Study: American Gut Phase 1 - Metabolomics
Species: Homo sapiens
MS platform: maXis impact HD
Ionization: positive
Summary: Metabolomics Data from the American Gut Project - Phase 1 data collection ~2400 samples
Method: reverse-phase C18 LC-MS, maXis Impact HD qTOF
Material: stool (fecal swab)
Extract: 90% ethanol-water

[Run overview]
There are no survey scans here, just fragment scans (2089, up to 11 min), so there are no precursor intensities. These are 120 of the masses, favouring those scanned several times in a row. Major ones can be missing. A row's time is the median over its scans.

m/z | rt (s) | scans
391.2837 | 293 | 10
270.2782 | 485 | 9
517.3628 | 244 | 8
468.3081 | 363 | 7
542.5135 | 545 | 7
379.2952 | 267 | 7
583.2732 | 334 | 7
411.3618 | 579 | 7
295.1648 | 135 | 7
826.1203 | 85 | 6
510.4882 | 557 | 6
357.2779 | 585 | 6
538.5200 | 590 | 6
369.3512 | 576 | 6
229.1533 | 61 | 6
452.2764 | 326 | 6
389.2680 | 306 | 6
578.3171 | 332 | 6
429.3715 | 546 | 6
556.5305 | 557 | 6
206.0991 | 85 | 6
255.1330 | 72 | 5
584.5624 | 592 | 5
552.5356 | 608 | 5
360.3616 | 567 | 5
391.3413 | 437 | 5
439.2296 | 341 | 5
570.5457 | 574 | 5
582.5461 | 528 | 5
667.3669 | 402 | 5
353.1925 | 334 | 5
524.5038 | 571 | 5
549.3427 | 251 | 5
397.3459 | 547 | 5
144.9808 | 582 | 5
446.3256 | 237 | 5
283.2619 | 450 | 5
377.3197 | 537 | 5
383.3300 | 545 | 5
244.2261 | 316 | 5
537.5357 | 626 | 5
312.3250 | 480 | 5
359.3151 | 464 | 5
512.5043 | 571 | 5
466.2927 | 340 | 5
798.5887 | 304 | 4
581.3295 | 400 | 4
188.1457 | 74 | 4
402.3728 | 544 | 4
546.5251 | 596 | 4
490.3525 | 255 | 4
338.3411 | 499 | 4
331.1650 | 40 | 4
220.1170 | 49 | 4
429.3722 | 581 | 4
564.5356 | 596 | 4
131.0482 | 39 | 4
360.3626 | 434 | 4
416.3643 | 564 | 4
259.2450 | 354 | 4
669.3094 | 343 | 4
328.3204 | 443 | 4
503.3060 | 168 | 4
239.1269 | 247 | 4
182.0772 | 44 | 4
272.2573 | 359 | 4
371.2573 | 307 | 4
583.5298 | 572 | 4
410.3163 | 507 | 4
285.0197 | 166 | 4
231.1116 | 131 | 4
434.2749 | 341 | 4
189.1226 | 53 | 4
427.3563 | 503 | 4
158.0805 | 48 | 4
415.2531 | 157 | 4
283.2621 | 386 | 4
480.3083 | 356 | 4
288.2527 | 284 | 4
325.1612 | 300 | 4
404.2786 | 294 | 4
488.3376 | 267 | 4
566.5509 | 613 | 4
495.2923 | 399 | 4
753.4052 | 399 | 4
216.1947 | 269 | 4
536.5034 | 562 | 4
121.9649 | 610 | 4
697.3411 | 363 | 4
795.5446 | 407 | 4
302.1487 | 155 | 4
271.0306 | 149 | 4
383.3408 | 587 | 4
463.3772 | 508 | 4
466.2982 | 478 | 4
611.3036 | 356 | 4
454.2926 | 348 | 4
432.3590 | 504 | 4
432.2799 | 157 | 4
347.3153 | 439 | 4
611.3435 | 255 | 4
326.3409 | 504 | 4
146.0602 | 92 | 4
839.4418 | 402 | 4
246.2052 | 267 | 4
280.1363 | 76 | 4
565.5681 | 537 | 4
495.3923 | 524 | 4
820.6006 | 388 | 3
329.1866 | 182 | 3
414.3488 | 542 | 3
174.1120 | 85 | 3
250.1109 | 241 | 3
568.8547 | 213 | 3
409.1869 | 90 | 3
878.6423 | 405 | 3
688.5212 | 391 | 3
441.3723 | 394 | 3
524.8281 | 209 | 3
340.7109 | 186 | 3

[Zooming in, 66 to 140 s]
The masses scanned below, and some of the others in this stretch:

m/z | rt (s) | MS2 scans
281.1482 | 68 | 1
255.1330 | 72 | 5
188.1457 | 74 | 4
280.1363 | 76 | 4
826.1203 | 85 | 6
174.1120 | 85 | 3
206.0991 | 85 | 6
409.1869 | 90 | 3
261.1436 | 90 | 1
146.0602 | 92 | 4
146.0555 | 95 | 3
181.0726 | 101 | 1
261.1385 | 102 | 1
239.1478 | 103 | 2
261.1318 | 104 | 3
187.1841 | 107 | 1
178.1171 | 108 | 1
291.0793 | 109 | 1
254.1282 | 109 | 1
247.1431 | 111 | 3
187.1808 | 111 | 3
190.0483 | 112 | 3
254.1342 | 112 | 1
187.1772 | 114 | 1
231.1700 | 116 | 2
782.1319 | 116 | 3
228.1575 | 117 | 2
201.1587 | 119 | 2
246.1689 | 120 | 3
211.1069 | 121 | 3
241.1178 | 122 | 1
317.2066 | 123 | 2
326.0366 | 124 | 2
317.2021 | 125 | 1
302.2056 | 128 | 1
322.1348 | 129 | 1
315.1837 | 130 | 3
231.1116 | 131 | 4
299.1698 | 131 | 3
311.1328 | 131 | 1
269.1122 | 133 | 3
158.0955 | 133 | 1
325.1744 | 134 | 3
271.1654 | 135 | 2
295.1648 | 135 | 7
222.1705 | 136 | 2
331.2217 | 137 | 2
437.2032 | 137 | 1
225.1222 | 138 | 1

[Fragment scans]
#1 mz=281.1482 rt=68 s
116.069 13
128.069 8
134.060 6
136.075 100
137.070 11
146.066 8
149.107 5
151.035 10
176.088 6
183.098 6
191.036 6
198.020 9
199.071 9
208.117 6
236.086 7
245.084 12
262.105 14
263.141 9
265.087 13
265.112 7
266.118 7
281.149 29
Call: Ion formula probably C14H21N2O4+.
Possible structures for C14H20N2O4 [M+H]+ (probability):
  Tyrosyl-Valine, CC(C)C(NC(=O)C(N)Cc1ccc(O)cc1)C(=O)O, p=13%
  not listed, p=87%
Fragment ions:
  116.069 = C5H10NO2+
  128.069 = C6H10NO2+
  134.060 = C8H8NO+
  136.075 = C8H10NO+
  137.070 = C7H9N2O+
  149.107 = C9H13N2+
  199.071 = C8H11N2O4+
  281.149 = C14H21N2O4+ precursor

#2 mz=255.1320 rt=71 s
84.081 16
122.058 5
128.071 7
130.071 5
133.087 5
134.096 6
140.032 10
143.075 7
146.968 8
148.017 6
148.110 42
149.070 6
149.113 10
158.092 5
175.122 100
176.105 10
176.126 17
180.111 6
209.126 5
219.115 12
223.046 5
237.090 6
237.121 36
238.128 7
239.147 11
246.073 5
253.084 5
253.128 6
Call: [M+H]+ of C12H18N2O4; best candidate, uncertain: pyrraline, NC(CCCCn1c(C=O)ccc1CO)C(=O)O.
Possible structures for C12H18N2O4 [M+H]+ (probability):
  pyrraline, NC(CCCCn1c(C=O)ccc1CO)C(=O)O, p=52%
  not listed, p=48%
Fragment ions:
  84.081 = C5H10N+
  128.071 = C6H10NO2+
  134.096 = C9H12N+
  140.032 = C6H6NO3+
  149.070 = C8H9N2O+
  175.122 = C11H15N2+
  176.105 = C11H14NO+
  209.126 = C11H17N2O2+
  237.121 = C12H17N2O3+

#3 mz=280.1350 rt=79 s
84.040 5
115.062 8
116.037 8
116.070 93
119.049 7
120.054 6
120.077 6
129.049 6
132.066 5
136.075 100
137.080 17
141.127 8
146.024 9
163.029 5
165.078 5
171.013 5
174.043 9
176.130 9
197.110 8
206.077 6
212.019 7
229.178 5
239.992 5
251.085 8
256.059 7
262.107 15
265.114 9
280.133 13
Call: Likely formula C18H17NO2 ([M+H]+, ion C18H18NO2+). A better scan would help confirm this.
Fragment ions:
  116.070 = C5H10NO2+
  119.049 = C8H7O+
  136.075 = C8H10NO+
  280.133 = C18H18NO2+ precursor

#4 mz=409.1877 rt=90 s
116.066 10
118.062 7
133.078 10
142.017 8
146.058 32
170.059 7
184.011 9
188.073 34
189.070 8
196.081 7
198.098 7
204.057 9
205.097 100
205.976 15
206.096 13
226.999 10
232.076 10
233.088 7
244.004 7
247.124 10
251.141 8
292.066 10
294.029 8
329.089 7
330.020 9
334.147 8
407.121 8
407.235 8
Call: Ion formula probably C22H25N4O4+.
Fragment ions:
  170.059 = C11H8NO+
  189.070 = C15H9+
  205.097 = C11H13N2O2+
  206.096 = C15H12N+
  232.076 = C16H10NO+
  251.141 = C18H19O+

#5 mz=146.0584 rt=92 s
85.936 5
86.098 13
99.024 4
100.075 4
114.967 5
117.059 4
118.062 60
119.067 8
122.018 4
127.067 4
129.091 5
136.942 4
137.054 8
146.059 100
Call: Ion formula probably C9H8NO+. A better scan would help confirm this.

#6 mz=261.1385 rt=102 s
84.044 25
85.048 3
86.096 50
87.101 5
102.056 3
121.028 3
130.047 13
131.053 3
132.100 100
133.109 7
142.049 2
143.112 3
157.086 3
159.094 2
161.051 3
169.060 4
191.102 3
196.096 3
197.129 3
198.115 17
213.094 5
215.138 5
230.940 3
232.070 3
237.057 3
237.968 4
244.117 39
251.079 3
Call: Low-mass fragments fit 86.096 C5H12N+, 84.044 C4H6NO+. Often a marker: 86.096 (leucine or isoleucine immonium), 84.044 (glutamate or glutamine fragment); isomers are possible.

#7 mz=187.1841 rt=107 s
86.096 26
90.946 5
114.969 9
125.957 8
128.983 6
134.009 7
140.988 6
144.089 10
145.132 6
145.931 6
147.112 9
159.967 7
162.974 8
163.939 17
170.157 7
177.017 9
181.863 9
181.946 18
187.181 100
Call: Mass differences fit NH3 to 170.157.

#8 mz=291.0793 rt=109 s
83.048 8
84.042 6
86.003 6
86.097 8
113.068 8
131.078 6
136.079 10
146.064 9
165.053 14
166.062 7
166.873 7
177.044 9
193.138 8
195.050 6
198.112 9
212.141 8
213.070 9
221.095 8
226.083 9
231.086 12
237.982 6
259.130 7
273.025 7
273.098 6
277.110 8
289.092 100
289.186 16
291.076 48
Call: Low-mass fragments fit 86.097 C5H12N+.

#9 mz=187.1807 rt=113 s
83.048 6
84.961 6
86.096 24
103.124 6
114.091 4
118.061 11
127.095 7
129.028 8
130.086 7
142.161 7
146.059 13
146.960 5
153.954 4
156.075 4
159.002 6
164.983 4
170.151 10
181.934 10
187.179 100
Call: Likely formula C10H22N2O ([M+H]+, ion C10H23N2O+).

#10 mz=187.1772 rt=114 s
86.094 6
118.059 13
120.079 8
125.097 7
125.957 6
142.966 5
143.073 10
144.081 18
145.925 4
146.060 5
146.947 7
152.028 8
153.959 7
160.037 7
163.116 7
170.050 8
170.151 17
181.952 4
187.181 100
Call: Mass differences fit NH3 to 170.151.

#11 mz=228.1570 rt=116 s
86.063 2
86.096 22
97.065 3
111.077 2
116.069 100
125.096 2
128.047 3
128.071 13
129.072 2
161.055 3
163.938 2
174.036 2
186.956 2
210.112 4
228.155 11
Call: Likely formula C12H21NO3 ([M+H]+, ion C12H22NO3+). A better scan would help confirm this.
Fragment ions:
  86.096 = C5H12N+
  116.069 = C5H10NO2+
  228.155 = C12H22NO3+ precursor

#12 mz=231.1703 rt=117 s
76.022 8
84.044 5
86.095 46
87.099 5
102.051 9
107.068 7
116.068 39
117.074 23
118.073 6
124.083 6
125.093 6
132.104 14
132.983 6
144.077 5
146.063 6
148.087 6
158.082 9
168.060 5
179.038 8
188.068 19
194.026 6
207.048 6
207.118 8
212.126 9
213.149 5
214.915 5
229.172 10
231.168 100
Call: Likely formula C11H22N2O3 ([M+H]+, ion C11H23N2O3+).

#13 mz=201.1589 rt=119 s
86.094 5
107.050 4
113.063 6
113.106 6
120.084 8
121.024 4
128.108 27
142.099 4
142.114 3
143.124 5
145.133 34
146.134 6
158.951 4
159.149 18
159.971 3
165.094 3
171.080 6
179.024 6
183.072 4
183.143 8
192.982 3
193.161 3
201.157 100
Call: Likely formula C10H20N2O2 ([M+H]+, ion C10H21N2O2+).

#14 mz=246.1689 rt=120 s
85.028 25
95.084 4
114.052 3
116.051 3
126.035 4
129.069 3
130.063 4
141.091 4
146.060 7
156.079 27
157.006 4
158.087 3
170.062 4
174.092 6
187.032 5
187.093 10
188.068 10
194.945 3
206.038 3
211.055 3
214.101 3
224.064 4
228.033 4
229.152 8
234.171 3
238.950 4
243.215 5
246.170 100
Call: The ion is C12H24NO4+. A better scan would help confirm this.

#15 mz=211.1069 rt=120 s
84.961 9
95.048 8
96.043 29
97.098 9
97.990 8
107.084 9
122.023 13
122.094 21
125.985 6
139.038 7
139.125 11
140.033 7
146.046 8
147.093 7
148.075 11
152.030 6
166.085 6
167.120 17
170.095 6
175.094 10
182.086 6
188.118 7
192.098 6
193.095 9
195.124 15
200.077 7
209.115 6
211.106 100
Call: Likely formula C10H14N2O3 ([M+H]+, ion C10H15N2O3+).

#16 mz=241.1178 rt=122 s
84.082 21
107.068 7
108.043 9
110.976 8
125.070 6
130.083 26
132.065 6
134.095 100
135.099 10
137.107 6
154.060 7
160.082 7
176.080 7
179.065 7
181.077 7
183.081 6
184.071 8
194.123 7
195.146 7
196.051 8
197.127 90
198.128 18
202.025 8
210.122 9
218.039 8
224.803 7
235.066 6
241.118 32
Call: Likely formula C11H16N2O4 ([M+H]+, ion C11H17N2O4+). A better scan would help confirm this.
Possible structures for C11H16N2O4 [M+H]+ (probability):
  NC(CCCCn1cccc1C(=O)O)C(=O)O (in silico), p=11%
  not listed, p=89%
Fragment ions:
  107.068 = C4H11O3+
  108.043 = C6H6NO+
  125.070 = C6H9N2O+
  132.065 = C5H10NO3+
  134.095 = C9H12N+
  137.107 = C8H13N2+
  197.127 = C10H17N2O2+
  241.118 = C11H17N2O4+ precursor

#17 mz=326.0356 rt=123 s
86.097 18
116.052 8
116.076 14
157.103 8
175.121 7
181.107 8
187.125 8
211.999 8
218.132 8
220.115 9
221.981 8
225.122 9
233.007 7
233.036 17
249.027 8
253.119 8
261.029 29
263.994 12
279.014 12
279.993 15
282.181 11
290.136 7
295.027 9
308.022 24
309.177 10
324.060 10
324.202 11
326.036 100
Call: Ion formula probably C11H12N5O3S2+. A better scan would help confirm this.

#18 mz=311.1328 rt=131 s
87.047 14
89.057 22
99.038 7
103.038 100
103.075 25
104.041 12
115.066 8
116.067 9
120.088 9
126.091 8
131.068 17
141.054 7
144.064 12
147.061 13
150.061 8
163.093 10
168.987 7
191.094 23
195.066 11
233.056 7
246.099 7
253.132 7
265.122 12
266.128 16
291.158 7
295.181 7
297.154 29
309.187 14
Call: Ion formula probably C12H23O9+.

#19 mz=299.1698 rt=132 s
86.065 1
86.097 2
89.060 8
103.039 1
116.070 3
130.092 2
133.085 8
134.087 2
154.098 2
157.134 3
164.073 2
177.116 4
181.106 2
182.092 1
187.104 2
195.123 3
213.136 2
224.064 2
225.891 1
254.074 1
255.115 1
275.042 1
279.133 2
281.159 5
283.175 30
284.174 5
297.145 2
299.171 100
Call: Mass differences fit H2O to 281.159. Candidate ion formulas, none certain: C12H27O8+, score 0.63; C13H23N4O4+, score 0.22. The first would be C12H26O8 as [M+H]+. Assuming C12H27O8+: assigned product ions: 281.159 C12H25O7+, 181.106 C7H17O5+, 133.085 C6H13O3+, 103.039 C4H7O3+, 89.060 C4H9O2+.

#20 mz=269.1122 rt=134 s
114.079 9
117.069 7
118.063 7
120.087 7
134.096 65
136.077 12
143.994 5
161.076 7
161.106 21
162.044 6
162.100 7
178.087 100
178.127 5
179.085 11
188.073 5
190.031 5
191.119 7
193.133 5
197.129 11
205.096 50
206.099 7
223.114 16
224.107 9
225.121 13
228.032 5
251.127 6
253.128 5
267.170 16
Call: Likely formula C12H16N2O5 ([M+H]+, ion C12H17N2O5+). A better scan would help confirm this.
Possible structures for C12H16N2O5 [M+H]+ (probability):
  NC(CCCCn1c(C=O)ccc1C(=O)O)C(=O)O (in silico), p=17%
  not listed, p=83%
Fragment ions:
  117.069 = C9H9+
  118.063 = C8H8N+
  134.096 = C9H12N+
  161.106 = C10H13N2+
  197.129 = C10H17N2O2+
  205.096 = C11H13N2O2+
  225.121 = C11H17N2O3+

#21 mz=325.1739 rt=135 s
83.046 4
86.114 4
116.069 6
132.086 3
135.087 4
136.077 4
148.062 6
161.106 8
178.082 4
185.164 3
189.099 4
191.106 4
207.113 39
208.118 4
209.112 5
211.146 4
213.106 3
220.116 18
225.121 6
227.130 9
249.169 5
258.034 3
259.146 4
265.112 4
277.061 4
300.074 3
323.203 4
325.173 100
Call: Ion formula probably C16H25N2O5+. A better scan would help confirm this.
Fragment ions:
  116.069 = C5H10NO2+
  161.106 = C10H13N2+
  185.164 = C10H21N2O+
  191.106 = C12H15O2+
  207.113 = C11H15N2O2+
  209.112 = C7H17N2O5+
  220.116 = C9H18NO5+
  225.121 = C11H17N2O3+
  325.173 = C16H25N2O5+ precursor

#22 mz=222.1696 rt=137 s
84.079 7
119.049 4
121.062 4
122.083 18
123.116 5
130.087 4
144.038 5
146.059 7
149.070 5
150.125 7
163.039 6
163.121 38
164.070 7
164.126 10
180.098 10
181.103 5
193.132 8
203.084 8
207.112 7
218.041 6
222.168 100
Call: No annotation.

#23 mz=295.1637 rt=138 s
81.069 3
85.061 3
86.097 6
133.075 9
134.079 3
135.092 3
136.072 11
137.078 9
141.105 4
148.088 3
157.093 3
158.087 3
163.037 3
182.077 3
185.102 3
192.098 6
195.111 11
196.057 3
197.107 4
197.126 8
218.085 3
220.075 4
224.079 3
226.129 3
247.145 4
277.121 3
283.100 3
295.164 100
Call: The ion is C15H23N2O4+. A better scan would help confirm this.

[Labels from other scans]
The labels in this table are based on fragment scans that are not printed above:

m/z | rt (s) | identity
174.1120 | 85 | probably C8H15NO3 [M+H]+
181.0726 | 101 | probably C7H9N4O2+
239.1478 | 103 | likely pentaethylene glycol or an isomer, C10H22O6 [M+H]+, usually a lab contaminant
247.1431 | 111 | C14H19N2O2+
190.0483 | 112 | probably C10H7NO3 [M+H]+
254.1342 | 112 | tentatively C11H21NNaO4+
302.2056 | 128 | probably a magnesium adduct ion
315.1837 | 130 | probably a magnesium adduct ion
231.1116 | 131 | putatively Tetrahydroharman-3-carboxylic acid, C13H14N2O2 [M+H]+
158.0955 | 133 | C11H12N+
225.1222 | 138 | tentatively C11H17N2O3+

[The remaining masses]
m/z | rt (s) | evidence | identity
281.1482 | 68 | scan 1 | tentatively C14H21N2O4+
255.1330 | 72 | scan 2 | tentatively pyrraline, C12H18N2O4 [M+H]+
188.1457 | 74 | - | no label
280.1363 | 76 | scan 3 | probably C18H17NO2 [M+H]+
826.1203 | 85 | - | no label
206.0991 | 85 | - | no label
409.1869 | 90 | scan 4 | tentatively C22H25N4O4+
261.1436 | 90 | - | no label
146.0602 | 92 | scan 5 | tentatively C9H8NO+
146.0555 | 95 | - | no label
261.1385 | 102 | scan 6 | no label
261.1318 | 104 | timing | probably [M+Na]+ of the molecule that gives 239.1478 (likely pentaethylene glycol or an isomer), usually a lab contaminant
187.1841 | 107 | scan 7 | no label
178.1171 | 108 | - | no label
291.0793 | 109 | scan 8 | no label
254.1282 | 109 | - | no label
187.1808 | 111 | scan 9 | probably C10H22N2O [M+H]+
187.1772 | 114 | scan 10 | no label
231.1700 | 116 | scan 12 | probably C11H22N2O3 [M+H]+
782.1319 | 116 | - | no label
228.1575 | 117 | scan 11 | probably C12H21NO3 [M+H]+
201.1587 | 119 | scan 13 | probably C10H20N2O2 [M+H]+
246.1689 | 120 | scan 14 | probably C12H24NO4+
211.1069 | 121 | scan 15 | probably C10H14N2O3 [M+H]+
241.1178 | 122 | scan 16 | probably C11H16N2O4 [M+H]+
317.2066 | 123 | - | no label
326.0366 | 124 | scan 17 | tentatively C11H12N5O3S2+
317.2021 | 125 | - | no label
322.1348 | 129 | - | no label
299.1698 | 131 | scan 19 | no label
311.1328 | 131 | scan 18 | tentatively C12H23O9+
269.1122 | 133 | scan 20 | probably C12H16N2O5 [M+H]+
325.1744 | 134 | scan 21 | tentatively C16H25N2O5+
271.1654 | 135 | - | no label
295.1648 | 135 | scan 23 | probably C15H23N2O4+
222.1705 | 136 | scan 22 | no label
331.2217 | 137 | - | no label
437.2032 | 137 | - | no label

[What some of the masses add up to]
- At 103 s, 2 masses probably come from one molecule, likely pentaethylene glycol or an isomer (C10H22O6), usually a lab contaminant: 239.1478 [M+H]+ and 261.1318 [M+Na]+.